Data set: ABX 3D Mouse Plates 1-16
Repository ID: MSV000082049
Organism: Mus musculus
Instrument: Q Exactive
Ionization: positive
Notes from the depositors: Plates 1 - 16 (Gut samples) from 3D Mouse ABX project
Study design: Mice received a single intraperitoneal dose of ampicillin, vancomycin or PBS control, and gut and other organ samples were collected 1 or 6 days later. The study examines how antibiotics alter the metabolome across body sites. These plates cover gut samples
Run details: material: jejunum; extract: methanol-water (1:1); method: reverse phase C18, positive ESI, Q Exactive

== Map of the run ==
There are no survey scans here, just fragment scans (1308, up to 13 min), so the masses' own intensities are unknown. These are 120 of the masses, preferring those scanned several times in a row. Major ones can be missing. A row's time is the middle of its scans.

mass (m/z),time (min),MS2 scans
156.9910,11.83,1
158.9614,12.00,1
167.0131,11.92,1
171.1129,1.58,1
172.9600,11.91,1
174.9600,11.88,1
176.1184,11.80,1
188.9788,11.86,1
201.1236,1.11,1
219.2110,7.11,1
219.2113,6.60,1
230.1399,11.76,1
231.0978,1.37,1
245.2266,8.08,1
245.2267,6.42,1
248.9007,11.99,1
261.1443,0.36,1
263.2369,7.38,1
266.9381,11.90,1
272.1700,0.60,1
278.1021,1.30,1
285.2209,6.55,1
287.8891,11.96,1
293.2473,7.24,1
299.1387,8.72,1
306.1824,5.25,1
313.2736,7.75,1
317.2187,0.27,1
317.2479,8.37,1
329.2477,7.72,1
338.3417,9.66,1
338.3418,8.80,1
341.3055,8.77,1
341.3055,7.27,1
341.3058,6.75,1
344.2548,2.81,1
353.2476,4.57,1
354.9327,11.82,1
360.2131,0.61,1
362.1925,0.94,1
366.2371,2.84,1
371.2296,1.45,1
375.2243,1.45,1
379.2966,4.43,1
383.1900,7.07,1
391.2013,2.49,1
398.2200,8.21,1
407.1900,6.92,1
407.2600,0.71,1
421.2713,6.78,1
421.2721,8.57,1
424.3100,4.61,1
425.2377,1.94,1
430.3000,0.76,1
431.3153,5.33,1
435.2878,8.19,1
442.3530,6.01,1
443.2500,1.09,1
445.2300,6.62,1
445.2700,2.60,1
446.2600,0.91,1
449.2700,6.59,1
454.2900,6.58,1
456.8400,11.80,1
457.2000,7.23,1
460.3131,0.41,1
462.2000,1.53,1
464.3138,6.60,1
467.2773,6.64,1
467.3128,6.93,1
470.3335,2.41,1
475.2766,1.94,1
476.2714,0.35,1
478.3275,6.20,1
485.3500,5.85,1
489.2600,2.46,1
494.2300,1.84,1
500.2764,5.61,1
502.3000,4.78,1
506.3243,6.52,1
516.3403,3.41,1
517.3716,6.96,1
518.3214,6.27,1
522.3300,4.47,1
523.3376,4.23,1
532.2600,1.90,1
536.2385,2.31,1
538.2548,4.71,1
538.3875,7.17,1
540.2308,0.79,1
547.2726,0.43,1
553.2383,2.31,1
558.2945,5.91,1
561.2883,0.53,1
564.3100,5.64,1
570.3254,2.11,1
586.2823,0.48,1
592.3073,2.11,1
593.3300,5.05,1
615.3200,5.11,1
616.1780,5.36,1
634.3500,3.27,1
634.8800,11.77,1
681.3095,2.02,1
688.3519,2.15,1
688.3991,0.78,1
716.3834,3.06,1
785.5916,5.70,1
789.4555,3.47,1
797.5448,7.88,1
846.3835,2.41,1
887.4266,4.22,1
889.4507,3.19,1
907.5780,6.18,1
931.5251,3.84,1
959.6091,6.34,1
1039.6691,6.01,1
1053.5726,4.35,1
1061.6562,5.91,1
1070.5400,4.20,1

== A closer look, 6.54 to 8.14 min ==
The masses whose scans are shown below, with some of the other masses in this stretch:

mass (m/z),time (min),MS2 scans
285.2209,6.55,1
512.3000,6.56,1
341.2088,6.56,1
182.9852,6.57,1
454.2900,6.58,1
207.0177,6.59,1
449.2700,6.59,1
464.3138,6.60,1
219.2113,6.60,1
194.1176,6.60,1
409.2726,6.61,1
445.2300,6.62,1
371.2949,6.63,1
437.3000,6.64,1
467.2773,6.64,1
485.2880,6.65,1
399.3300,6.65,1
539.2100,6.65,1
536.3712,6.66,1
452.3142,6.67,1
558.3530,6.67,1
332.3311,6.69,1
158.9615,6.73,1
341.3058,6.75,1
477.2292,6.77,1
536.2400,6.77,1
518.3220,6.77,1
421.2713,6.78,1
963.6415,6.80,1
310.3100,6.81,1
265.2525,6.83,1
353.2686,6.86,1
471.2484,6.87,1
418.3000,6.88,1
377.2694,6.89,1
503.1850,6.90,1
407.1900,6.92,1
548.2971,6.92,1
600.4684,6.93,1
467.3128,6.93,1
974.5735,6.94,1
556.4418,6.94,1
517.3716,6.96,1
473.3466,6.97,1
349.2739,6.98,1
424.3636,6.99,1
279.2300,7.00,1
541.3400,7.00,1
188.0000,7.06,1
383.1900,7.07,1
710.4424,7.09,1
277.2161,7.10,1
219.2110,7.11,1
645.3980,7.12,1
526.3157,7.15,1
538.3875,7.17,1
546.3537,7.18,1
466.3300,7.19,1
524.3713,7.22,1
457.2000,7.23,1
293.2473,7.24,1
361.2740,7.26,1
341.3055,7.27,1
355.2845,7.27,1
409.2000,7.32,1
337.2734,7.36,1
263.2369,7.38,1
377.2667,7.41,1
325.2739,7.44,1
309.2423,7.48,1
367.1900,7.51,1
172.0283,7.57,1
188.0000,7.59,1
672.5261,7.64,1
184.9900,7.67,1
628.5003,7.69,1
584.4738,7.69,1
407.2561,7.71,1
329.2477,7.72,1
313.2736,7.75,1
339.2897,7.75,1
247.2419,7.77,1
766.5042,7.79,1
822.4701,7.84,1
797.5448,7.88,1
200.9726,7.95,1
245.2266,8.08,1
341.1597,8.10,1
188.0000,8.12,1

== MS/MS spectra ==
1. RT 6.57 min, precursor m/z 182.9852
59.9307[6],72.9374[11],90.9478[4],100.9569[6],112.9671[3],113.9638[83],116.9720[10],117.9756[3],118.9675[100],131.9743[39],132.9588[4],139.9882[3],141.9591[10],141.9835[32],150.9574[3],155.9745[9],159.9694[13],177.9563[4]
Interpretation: Reads as inorganic or metal-containing ion. (p = 0.80)

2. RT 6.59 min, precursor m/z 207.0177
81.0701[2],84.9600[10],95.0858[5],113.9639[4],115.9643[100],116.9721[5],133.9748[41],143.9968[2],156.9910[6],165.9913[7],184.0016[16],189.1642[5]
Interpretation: Reads as inorganic or metal-containing ion. (p = 0.80)

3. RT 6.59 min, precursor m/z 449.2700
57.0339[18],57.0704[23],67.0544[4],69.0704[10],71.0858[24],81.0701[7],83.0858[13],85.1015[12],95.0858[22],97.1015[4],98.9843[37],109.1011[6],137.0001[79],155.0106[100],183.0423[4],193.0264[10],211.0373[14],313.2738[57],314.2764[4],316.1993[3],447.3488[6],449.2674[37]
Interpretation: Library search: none. No formula scored well. By mass alone: 109.1011 C8H13+, 95.0858 C7H11+, 85.1015 C6H13+, 83.0858 C6H11+, 81.0701 C6H9+, 71.0858 C5H11+, 69.0704 C5H9+, 57.0704 C4H9+, 57.0339 C3H5O+.

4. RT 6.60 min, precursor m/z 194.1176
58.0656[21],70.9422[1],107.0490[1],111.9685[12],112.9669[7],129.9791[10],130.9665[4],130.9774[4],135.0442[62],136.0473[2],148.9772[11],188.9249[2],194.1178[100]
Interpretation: Ion C11H16NO2+, likely [M]+ of C11H16NO2; structure open. (p = 0.74).
Annotated peaks:
58.0656 C3H8N+
135.0442 C8H7O2+
194.1178 C11H16NO2+ precursor
Possible structures for C11H16NO2 [M]+ (probability):
(4-carboxyphenyl)methyl-trimethylazanium, C[N+](C)(C)Cc1ccc(C(=O)O)cc1 0.51
other 0.49

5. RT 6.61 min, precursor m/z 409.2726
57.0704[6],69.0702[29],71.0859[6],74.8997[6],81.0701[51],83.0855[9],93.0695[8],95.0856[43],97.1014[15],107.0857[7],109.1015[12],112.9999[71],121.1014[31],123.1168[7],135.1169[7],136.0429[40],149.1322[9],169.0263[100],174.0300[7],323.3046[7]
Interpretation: Ion C20H42O6P+, likely [M+H]+ of C20H41O6P; structure open. (p = 0.84).
Annotated peaks:
57.0704 C4H9+
69.0702 C5H9+
71.0859 C5H11+
81.0701 C6H9+
83.0855 C6H11+
93.0695 C7H9+
95.0856 C7H11+
97.1014 C7H13+
107.0857 C8H11+
109.1015 C8H13+
112.9999 CH6O4P+
121.1014 C9H13+
123.1168 C9H15+
135.1169 C10H15+
149.1322 C11H17+
169.0263 C4H10O5P+
Possible structures for C20H41O6P [M+H]+ (probability):
CCCCCCCCCCCCCCCC1OCC(COP(=O)(O)OC)O1 (in silico) 0.19
other 0.81

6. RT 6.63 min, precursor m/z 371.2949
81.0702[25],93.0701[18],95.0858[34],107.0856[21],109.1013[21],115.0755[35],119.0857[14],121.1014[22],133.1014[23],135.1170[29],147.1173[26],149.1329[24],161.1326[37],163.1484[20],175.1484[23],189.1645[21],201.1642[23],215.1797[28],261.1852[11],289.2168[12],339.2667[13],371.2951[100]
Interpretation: [M+H-2H2O]+ of C25H42O4; probably Methyl Deoxycholate, COC(=O)CCC(C)C1CCC2C3CCC4CC(O)CCC4(C)C3CC(O)C12C or a near isomer. (p = 0.84). Likely class: Steroids and steroid derivatives.
Annotated peaks:
81.0702 C6H9+
93.0701 C7H9+
95.0858 C7H11+
107.0856 C8H11+
109.1013 C8H13+
115.0755 C6H11O2+
119.0857 C9H11+
121.1014 C9H13+
133.1014 C10H13+
135.1170 C10H15+
147.1173 C11H15+
149.1329 C11H17+
161.1326 C12H17+
163.1484 C12H19+
175.1484 C13H19+
189.1645 C14H21+
201.1642 C15H21+
215.1797 C16H23+
261.1852 C17H25O2+
289.2168 C19H29O2+
371.2951 C25H39O2+ precursor
Possible structures (probability):
Methyl Deoxycholate, COC(=O)CCC(C)C1CCC2C3CCC4CC(O)CCC4(C)C3CC(O)C12C as [M+H-2H2O]+ 0.48
COC(=O)CCC(C)C1CCC2C3C(O)CC4CC(O)CCC4(C)C3CCC12C as [M+H-2H2O]+ 0.06
COC(=O)CCC(C)C1CCC2C3CCC4C=CCCC4(C)C3CC(O)C12C as [M+H-H2O]+ 0.05
COC(=O)CCC(C)C1CCC2C3CCC4CC(O)CCC4(C)C3C(O)CC12C as [M+H-2H2O]+ 0.05
CC(CCC(=O)O)C1(C)CCC2C3C(O)CC4CC(O)CCC4(C)C3CCC21C as [M+H-2H2O]+ 0.03
other 0.33

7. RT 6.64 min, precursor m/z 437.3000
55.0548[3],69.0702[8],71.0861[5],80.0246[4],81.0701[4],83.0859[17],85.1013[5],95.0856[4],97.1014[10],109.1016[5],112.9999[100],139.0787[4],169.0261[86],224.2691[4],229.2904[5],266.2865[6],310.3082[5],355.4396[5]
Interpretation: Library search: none. No formula scored well. By mass alone: 97.1014 C7H13+, 85.1013 C6H13+, 83.0859 C6H11+, 71.0861 C5H11+, 69.0702 C5H9+.

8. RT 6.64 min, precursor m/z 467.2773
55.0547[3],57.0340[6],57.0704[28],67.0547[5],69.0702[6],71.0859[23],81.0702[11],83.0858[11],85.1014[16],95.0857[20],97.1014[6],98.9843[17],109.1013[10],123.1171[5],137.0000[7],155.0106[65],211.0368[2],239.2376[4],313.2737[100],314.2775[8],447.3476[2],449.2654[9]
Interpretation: Best ion formula, uncertain: C22H44O8P+. (p = 0.68). Likely class: Glycerophospholipids.
Annotated peaks:
57.0340 C3H5O+
57.0704 C4H9+
67.0547 C5H7+
69.0702 C5H9+
71.0859 C5H11+
81.0702 C6H9+
83.0858 C6H11+
85.1014 C6H13+
95.0857 C7H11+
97.1014 C7H13+
98.9843 H4O4P+
109.1013 C8H13+
123.1171 C9H15+
137.0000 C3H6O4P+
155.0106 C3H8O5P+
239.2376 C16H31O+
313.2737 C19H37O3+
449.2654 C22H42O7P+

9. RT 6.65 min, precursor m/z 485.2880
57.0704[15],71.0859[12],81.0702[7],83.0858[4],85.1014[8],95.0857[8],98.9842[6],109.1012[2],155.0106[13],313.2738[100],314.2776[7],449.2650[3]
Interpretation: [M+H]+ of C22H45O9P. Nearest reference: LPG 16:0; the fit is partial. (lysophosphatidylglycerol).
Annotated peaks:
109.1012 C8H13+
155.0106 C3H8O5P+
313.2738 C19H37O3+

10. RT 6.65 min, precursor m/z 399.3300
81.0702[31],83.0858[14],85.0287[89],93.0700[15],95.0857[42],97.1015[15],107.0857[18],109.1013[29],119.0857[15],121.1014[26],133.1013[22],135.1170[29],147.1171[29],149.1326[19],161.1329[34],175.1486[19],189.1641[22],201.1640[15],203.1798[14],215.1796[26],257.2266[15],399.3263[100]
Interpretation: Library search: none. Formula candidates: C24H47O2S+ 0.12. By mass alone: 161.1329 C12H17+, 149.1326 C11H17+, 147.1171 C11H15+, 135.1170 C10H15+, 133.1013 C10H13+, 121.1014 C9H13+, 119.0857 C9H11+, 109.1013 C8H13+, 107.0857 C8H11+, 97.1015 C7H13+, 95.0857 C7H11+, 93.0700 C7H9+, 85.0287 C4H5O2+, 83.0858 C6H11+, 81.0702 C6H9+.

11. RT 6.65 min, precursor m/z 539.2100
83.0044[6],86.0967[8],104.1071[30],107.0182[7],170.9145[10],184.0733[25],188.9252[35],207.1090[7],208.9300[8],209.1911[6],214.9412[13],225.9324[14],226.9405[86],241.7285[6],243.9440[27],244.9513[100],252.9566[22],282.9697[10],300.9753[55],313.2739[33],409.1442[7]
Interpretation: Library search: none. No formula scored well. By mass alone: 104.1071 C5H14NO+, 86.0967 C5H12N+.

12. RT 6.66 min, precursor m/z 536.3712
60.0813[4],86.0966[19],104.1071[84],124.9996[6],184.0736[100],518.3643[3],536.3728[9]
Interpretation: [M+H]+ of LPC 19:1, C27H54NO7P (rule-based lipid annotation).
Annotated peaks:
60.0813 C3H10N+
86.0966 C5H12N+
104.1071 C5H14NO+
124.9996 C2H6O4P+
184.0736 C5H15NO4P+
536.3728 C27H55NO7P+ precursor

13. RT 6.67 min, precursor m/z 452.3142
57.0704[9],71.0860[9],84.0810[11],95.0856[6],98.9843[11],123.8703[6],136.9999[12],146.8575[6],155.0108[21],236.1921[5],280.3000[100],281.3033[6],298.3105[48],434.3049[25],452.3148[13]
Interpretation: A weak lead: LPE O-17:1, C22H46NO6P, [M+H]+. (p = 0.62).
Annotated peaks:
57.0704 C4H9+
71.0860 C5H11+
84.0810 C5H10N+
95.0856 C7H11+
98.9843 H4O4P+
136.9999 C3H6O4P+
155.0108 C3H8O5P+
280.3000 C19H38N+
298.3105 C19H40NO+
434.3049 C22H45NO5P+
452.3148 C22H47NO6P+ precursor

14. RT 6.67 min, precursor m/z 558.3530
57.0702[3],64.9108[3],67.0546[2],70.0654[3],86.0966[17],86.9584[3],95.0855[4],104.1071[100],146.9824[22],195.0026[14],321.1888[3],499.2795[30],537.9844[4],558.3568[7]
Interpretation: Appears at about the same time as scan 12, and the two masses fit one molecule, C27H54NO7P, as [M+H]+ there and [M+Na]+ here. A weak lead: LPC 19:1, C27H54NO7P, [M+Na]+. (p = 0.94).
Annotated peaks:
86.0966 C5H12N+
95.0855 C7H11+
104.1071 C5H14NO+
146.9824 C2H5NaO4P+
195.0026 C3H9NaO6P+
499.2795 C24H45NaO7P+
558.3568 C27H54NNaO7P+ precursor

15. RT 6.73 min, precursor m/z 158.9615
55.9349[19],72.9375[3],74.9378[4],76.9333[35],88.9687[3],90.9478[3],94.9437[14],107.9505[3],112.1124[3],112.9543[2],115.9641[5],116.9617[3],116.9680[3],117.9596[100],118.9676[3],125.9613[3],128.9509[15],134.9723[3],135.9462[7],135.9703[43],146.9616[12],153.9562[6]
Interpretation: Reads as salt cluster ion. (p = 0.80)

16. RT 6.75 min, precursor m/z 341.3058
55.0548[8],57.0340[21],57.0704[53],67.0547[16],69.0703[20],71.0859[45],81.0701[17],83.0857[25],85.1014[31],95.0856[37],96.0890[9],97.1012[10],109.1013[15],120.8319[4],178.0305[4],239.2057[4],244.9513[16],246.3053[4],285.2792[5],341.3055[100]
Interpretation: Likely the lipid MG 18:0 (C21H42O4, [M+H-H2O]+). (p = 0.80).
Annotated peaks:
55.0548 C4H7+
57.0340 C3H5O+
57.0704 C4H9+
67.0547 C5H7+
69.0703 C5H9+
71.0859 C5H11+
81.0701 C6H9+
83.0857 C6H11+
85.1014 C6H13+
95.0856 C7H11+
97.1012 C7H13+
109.1013 C8H13+
285.2792 C18H37O2+
341.3055 C21H41O3+ precursor

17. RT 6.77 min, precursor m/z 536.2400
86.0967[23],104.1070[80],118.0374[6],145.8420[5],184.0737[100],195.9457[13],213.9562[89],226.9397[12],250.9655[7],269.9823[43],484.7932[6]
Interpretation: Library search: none. No formula scored well. By mass alone: 104.1070 C5H14NO+, 86.0967 C5H12N+.

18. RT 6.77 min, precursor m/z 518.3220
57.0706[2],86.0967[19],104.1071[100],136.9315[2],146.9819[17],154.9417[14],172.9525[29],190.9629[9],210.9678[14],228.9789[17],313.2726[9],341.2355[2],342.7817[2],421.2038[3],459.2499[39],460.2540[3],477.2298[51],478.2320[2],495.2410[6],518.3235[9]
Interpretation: A weak lead: LPC 16:0, C24H50NO7P, [M+Na]+. (p = 0.57).
Annotated peaks:
86.0967 C5H12N+
104.1071 C5H14NO+
146.9819 C2H5NaO4P+
459.2499 C21H41NaO7P+
518.3235 C24H50NNaO7P+ precursor

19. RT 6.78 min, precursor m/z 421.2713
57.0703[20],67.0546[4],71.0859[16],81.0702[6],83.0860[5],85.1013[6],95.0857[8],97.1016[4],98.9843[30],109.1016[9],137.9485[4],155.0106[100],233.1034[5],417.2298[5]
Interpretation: Best ion formula, uncertain: C21H42O6P+. (p = 0.74). Likely class: Glycerophospholipids.
Annotated peaks:
57.0703 C4H9+
71.0859 C5H11+
81.0702 C6H9+
83.0860 C6H11+
85.1013 C6H13+
95.0857 C7H11+
97.1016 C7H13+
98.9843 H4O4P+
109.1016 C8H13+
155.0106 C3H8O5P+
Possible structures for C21H41O6P [M+H]+ (probability):
CPA(18:0/0:0), CCCCCCCCCCCCCCCCCC(=O)OCC1COP(=O)(O)O1 0.41
other 0.59

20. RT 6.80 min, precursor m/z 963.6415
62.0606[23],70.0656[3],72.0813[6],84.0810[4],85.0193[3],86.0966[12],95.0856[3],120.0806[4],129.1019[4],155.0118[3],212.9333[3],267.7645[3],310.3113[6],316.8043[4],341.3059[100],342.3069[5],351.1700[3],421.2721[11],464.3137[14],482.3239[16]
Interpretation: Best ion formula, uncertain: C46H97N2O14P2+. (p = 0.89). Likely class: Glycerophospholipids.
Annotated peaks:
62.0606 C2H8NO+
72.0813 C4H10N+
86.0966 C5H12N+
120.0806 C8H10N+
310.3113 C20H40NO+
341.3059 C21H41O3+
421.2721 C21H42O6P+
464.3137 C23H47NO6P+
482.3239 C23H49NO7P+

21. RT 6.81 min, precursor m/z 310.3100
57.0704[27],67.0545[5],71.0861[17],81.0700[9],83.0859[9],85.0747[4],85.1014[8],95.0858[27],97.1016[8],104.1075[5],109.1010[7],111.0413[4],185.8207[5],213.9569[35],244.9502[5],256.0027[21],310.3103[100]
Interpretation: Best ion formula, uncertain: C20H40NO+. This scan alone may not settle the call. (p = 0.79).
Annotated peaks:
57.0704 C4H9+
67.0545 C5H7+
71.0861 C5H11+
81.0700 C6H9+
83.0859 C6H11+
85.1014 C6H13+
95.0858 C7H11+
97.1016 C7H13+
104.1075 C5H14NO+
109.1010 C8H13+
310.3103 C20H40NO+ precursor

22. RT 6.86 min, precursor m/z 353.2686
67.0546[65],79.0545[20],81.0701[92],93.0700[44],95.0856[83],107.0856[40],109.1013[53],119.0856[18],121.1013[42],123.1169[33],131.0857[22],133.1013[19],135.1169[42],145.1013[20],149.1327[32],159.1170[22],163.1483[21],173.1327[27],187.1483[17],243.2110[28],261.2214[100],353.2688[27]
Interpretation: A weak lead: MG 18:3, C21H36O4, [M+H]+. (p = 0.57).
Annotated peaks:
67.0546 C5H7+
79.0545 C6H7+
81.0701 C6H9+
93.0700 C7H9+
95.0856 C7H11+
107.0856 C8H11+
109.1013 C8H13+
119.0856 C9H11+
121.1013 C9H13+
123.1169 C9H15+
131.0857 C10H11+
133.1013 C10H13+
135.1169 C10H15+
145.1013 C11H13+
149.1327 C11H17+
159.1170 C12H15+
163.1483 C12H19+
173.1327 C13H17+
187.1483 C14H19+
243.2110 C18H27+
261.2214 C18H29O+
353.2688 C21H37O4+ precursor

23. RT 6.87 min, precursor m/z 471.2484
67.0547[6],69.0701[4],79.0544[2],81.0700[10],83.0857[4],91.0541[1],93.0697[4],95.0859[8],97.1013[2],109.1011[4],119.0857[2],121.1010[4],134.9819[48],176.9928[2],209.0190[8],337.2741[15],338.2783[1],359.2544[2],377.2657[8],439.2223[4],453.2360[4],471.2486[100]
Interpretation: [M+Na]+ of C22H41O7P; a weak lead is CCCCCC=CCC=CCCCCCCCC(=O)OCC(O)COP(=O)(O)OC or something close to it. (p = 0.52). Likely class: Glycerophospholipids.
Annotated peaks:
67.0547 C5H7+
69.0701 C5H9+
81.0700 C6H9+
83.0857 C6H11+
93.0697 C7H9+
95.0859 C7H11+
109.1011 C8H13+
121.1010 C9H13+
134.9819 CH5NaO4P+
176.9928 C3H7NaO5P+
209.0190 C4H11NaO6P+
337.2741 C21H37O3+
377.2657 C21H38NaO4+
439.2223 C21H37NaO6P+
471.2486 C22H41NaO7P+ precursor
Possible structures for C22H41O7P [M+Na]+ (probability):
CCCCCC=CCC=CCCCCCCCC(=O)OCC(O)COP(=O)(O)OC 0.43
CCCCCC=CCC=CCCCCCCCC(=O)OC(CO)COP(=O)(O)OC (in silico) 0.06
other 0.51

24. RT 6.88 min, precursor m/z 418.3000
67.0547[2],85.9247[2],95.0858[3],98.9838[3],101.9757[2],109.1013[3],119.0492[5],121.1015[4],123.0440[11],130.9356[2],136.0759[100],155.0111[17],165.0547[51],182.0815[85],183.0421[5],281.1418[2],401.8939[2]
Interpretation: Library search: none. Formula candidates: C22H44NO4S+ 0.11. By mass alone: 136.0759 C8H10NO+, 123.0440 C7H7O2+.

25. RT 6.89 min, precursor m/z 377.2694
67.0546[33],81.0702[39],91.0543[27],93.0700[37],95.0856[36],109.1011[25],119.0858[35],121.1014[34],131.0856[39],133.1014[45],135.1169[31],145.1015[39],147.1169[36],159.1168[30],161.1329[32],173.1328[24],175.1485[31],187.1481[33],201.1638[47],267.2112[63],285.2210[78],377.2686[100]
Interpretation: Likely the lipid MG 20:5 (C23H36O4, [M+H]+). (p = 0.81).
Annotated peaks:
67.0546 C5H7+
81.0702 C6H9+
91.0543 C7H7+
93.0700 C7H9+
95.0856 C7H11+
109.1011 C8H13+
119.0858 C9H11+
121.1014 C9H13+
131.0856 C10H11+
133.1014 C10H13+
135.1169 C10H15+
145.1015 C11H13+
147.1169 C11H15+
159.1168 C12H15+
161.1329 C12H17+
173.1328 C13H17+
175.1485 C13H19+
187.1481 C14H19+
201.1638 C15H21+
267.2112 C20H27+
285.2210 C20H29O+
377.2686 C23H37O4+ precursor

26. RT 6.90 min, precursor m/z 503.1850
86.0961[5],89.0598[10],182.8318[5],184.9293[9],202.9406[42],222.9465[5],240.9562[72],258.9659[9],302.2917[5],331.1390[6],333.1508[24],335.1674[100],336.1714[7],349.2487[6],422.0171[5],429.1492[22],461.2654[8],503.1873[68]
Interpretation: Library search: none. No formula scored well. By mass alone: 89.0598 C4H9O2+, 86.0961 C5H12N+.

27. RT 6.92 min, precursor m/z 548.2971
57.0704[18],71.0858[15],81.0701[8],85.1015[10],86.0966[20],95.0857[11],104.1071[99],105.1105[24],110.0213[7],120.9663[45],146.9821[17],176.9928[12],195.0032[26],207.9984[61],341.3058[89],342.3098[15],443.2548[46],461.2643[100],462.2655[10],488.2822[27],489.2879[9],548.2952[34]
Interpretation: A weak lead: LPS 18:0, C24H48NO9P, [M+Na]+. (p = 0.67).
Annotated peaks:
57.0704 C4H9+
71.0858 C5H11+
81.0701 C6H9+
85.1015 C6H13+
86.0966 C5H12N+
95.0857 C7H11+
104.1071 C5H14NO+
110.0213 C3H5NNaO2+
146.9821 C2H5NaO4P+
176.9928 C3H7NaO5P+
195.0032 C3H9NaO6P+
207.9984 C3H8NNaO6P+
341.3058 C21H41O3+
461.2643 C21H43NaO7P+
548.2952 C24H48NNaO9P+ precursor

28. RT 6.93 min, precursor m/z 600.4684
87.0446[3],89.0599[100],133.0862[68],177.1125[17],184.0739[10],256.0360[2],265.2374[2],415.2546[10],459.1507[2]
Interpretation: [M+NH4]+ of C30H62O10; probably Polidocanol, CCCCCCCCCCCCOCCOCCOCCOCCOCCOCCOCCOCCOCCO or a near isomer. (p = 0.87). Likely class: Organooxygen compounds.
Annotated peaks:
89.0599 C4H9O2+
133.0862 C6H13O3+
177.1125 C8H17O4+
415.2546 C18H39O10+

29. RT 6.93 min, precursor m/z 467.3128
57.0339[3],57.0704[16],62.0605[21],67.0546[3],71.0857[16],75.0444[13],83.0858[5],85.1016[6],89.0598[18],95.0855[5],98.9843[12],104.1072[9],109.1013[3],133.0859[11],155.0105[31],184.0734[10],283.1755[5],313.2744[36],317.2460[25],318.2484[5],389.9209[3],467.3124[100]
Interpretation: Best ion formula, uncertain: C28H44NaO4+. This scan alone may not settle the call. (p = 0.74).
Annotated peaks:
57.0339 C3H5O+
57.0704 C4H9+
67.0546 C5H7+
71.0857 C5H11+
75.0444 C3H7O2+
83.0858 C6H11+
85.1016 C6H13+
95.0855 C7H11+
109.1013 C8H13+
313.2744 C19H37O3+
317.2460 C19H34NaO2+
467.3124 C28H44NaO4+ precursor

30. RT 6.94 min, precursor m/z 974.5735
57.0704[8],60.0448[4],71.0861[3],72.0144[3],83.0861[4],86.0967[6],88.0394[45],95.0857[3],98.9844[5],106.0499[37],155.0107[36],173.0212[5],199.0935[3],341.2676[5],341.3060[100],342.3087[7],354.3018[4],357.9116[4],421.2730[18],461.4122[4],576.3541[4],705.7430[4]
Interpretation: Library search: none. No formula scored well. By mass alone: 106.0499 C3H8NO3+, 88.0394 C3H6NO2+, 86.0967 C5H12N+, 57.0704 C4H9+.

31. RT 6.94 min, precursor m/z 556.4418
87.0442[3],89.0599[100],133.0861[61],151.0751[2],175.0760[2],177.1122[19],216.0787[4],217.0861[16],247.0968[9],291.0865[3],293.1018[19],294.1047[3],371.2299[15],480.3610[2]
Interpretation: [M+NH4]+ of C28H58O9; probably Octaethylene glycol monododecyl ether, CCCCCCCCCCCCOCCOCCOCCOCCOCCOCCOCCOCCO or a near isomer. (p = 0.72). Likely class: Organooxygen compounds.
Annotated peaks:
89.0599 C4H9O2+
133.0861 C6H13O3+
177.1122 C8H17O4+

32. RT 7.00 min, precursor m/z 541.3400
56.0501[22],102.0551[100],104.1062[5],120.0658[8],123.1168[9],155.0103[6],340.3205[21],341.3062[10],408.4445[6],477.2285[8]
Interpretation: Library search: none. Formula candidates: C28H50N2O6P+ 0.09. By mass alone: 123.1168 C9H15+, 120.0658 C4H10NO3+, 102.0551 C4H8NO2+, 56.0501 C3H6N+.

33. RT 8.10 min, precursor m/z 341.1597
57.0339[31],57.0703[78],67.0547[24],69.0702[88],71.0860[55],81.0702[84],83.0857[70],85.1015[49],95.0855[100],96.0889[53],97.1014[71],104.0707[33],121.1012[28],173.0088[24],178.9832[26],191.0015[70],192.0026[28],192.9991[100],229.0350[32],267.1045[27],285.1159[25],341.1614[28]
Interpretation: Best ion formula, uncertain: C17H25O7+. (p = 0.79).
Annotated peaks:
57.0339 C3H5O+
57.0703 C4H9+
67.0547 C5H7+
69.0702 C5H9+
71.0860 C5H11+
81.0702 C6H9+
83.0857 C6H11+
85.1015 C6H13+
95.0855 C7H11+
97.1014 C7H13+
121.1012 C9H13+
173.0088 C6H5O6+
229.0350 C9H9O7+
341.1614 C17H25O7+ precursor

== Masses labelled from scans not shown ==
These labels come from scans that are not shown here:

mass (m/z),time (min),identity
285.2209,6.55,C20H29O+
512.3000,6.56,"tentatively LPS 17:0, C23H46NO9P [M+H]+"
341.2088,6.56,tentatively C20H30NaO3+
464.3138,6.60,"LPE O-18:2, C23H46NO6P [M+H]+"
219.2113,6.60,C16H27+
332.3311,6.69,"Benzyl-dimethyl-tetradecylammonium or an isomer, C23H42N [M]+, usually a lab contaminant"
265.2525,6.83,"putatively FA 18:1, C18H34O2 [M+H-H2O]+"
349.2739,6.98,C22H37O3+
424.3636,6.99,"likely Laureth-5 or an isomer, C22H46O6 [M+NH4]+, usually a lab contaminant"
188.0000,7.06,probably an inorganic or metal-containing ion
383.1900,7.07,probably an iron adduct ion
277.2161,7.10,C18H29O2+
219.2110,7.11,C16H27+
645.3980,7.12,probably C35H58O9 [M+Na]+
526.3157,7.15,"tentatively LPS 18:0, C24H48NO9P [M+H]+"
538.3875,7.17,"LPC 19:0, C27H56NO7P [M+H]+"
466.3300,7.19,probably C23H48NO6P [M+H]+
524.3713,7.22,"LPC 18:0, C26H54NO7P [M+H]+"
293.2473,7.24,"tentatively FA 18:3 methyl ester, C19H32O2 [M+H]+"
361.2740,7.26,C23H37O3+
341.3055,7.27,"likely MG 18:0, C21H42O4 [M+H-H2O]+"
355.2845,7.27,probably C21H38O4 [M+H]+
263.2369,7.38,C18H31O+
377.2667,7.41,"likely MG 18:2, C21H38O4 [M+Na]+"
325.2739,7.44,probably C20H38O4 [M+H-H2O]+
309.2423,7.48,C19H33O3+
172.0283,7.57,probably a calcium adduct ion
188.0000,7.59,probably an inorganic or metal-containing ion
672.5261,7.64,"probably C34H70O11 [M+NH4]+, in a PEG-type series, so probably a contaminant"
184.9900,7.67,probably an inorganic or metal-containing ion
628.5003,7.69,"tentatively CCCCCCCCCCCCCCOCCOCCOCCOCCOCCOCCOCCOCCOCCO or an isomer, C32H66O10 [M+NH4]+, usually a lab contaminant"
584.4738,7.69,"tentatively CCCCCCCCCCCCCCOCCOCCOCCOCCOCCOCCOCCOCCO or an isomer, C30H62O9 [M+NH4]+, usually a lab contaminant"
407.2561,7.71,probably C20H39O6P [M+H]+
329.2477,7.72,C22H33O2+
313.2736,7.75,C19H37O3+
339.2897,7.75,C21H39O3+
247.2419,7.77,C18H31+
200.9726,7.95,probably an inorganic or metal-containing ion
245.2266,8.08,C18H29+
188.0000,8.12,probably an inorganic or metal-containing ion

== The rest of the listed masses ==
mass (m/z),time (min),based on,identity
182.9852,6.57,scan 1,probably an inorganic or metal-containing ion
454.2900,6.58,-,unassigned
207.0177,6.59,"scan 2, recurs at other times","probably an inorganic or metal-containing ion (perhaps background, or a peak's tail)"
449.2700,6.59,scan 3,unassigned
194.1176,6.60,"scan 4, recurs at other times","probably C11H16NO2 [M]+ (perhaps background, or a peak's tail)"
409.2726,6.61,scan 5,probably C20H41O6P [M+H]+
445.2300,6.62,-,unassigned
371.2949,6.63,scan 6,"likely Methyl Deoxycholate or an isomer, C25H42O4 [M+H-2H2O]+"
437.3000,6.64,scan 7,unassigned
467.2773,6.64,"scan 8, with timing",probably [M+H-H2O]+ of the molecule that gives 485.2880 (tentatively LPG 16:0 or an isomer)
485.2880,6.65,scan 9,"tentatively LPG 16:0 or an isomer, C22H45O9P [M+H]+"
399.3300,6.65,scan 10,unassigned
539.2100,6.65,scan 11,unassigned
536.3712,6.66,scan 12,"LPC 19:1, C27H54NO7P [M+H]+"
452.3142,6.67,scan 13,"tentatively LPE O-17:1, C22H46NO6P [M+H]+"
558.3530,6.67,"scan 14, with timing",probably [M+Na]+ of the molecule that gives 536.3712 (LPC 19:1)
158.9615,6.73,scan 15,probably a salt cluster ion
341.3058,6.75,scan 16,"likely MG 18:0, C21H42O4 [M+H-H2O]+"
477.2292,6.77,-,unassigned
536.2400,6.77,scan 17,unassigned
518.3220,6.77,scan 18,"tentatively LPC 16:0, C24H50NO7P [M+Na]+"
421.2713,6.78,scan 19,tentatively C21H42O6P+
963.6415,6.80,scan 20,tentatively C46H97N2O14P2+
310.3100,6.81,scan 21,tentatively C20H40NO+
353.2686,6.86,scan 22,"tentatively MG 18:3, C21H36O4 [M+H]+"
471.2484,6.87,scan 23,"tentatively CCCCCC=CCC=CCCCCCCCC(=O)OCC(O)COP(=O)(O)OC or an isomer, C22H41O7P [M+Na]+"
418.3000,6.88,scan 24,unassigned
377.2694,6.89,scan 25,"likely MG 20:5, C23H36O4 [M+H]+"
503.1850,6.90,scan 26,unassigned
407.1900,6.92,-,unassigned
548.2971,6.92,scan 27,"tentatively LPS 18:0, C24H48NO9P [M+Na]+"
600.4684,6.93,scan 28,"likely Polidocanol or an isomer, C30H62O10 [M+NH4]+, usually a lab contaminant"
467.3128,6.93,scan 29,tentatively C28H44NaO4+
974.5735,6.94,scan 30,unassigned
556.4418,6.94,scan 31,"likely Octaethylene glycol monododecyl ether or an isomer, C28H58O9 [M+NH4]+, usually a lab contaminant"
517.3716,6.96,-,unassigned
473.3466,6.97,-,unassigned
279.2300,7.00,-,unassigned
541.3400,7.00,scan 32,unassigned
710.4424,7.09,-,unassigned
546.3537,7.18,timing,probably [M+Na]+ of the molecule that gives 524.3713 (LPC 18:0)
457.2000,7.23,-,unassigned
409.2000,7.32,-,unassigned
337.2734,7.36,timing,probably [M+H-H2O]+ of the molecule that gives 377.2667 (likely MG 18:2)
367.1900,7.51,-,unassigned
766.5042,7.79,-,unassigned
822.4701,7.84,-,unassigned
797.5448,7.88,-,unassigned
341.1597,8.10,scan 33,tentatively C17H25O7+

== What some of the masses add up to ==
- At 6.65 min, 2 masses probably come from one molecule, tentatively LPG 16:0 or an isomer (C22H45O9P): 485.2880 [M+H]+ and 467.2773 [M+H-H2O]+.
- At 6.66 min, 2 masses probably come from one molecule, LPC 19:1 (C27H54NO7P): 536.3712 [M+H]+ and 558.3530 [M+Na]+.
- At 7.22 min, 2 masses probably come from one molecule, LPC 18:0 (C26H54NO7P): 524.3713 [M+H]+ and 546.3537 [M+Na]+.
- At 7.41 min, 2 masses probably come from one molecule, likely MG 18:2 (C21H38O4): 377.2667 [M+Na]+ and 337.2734 [M+H-H2O]+.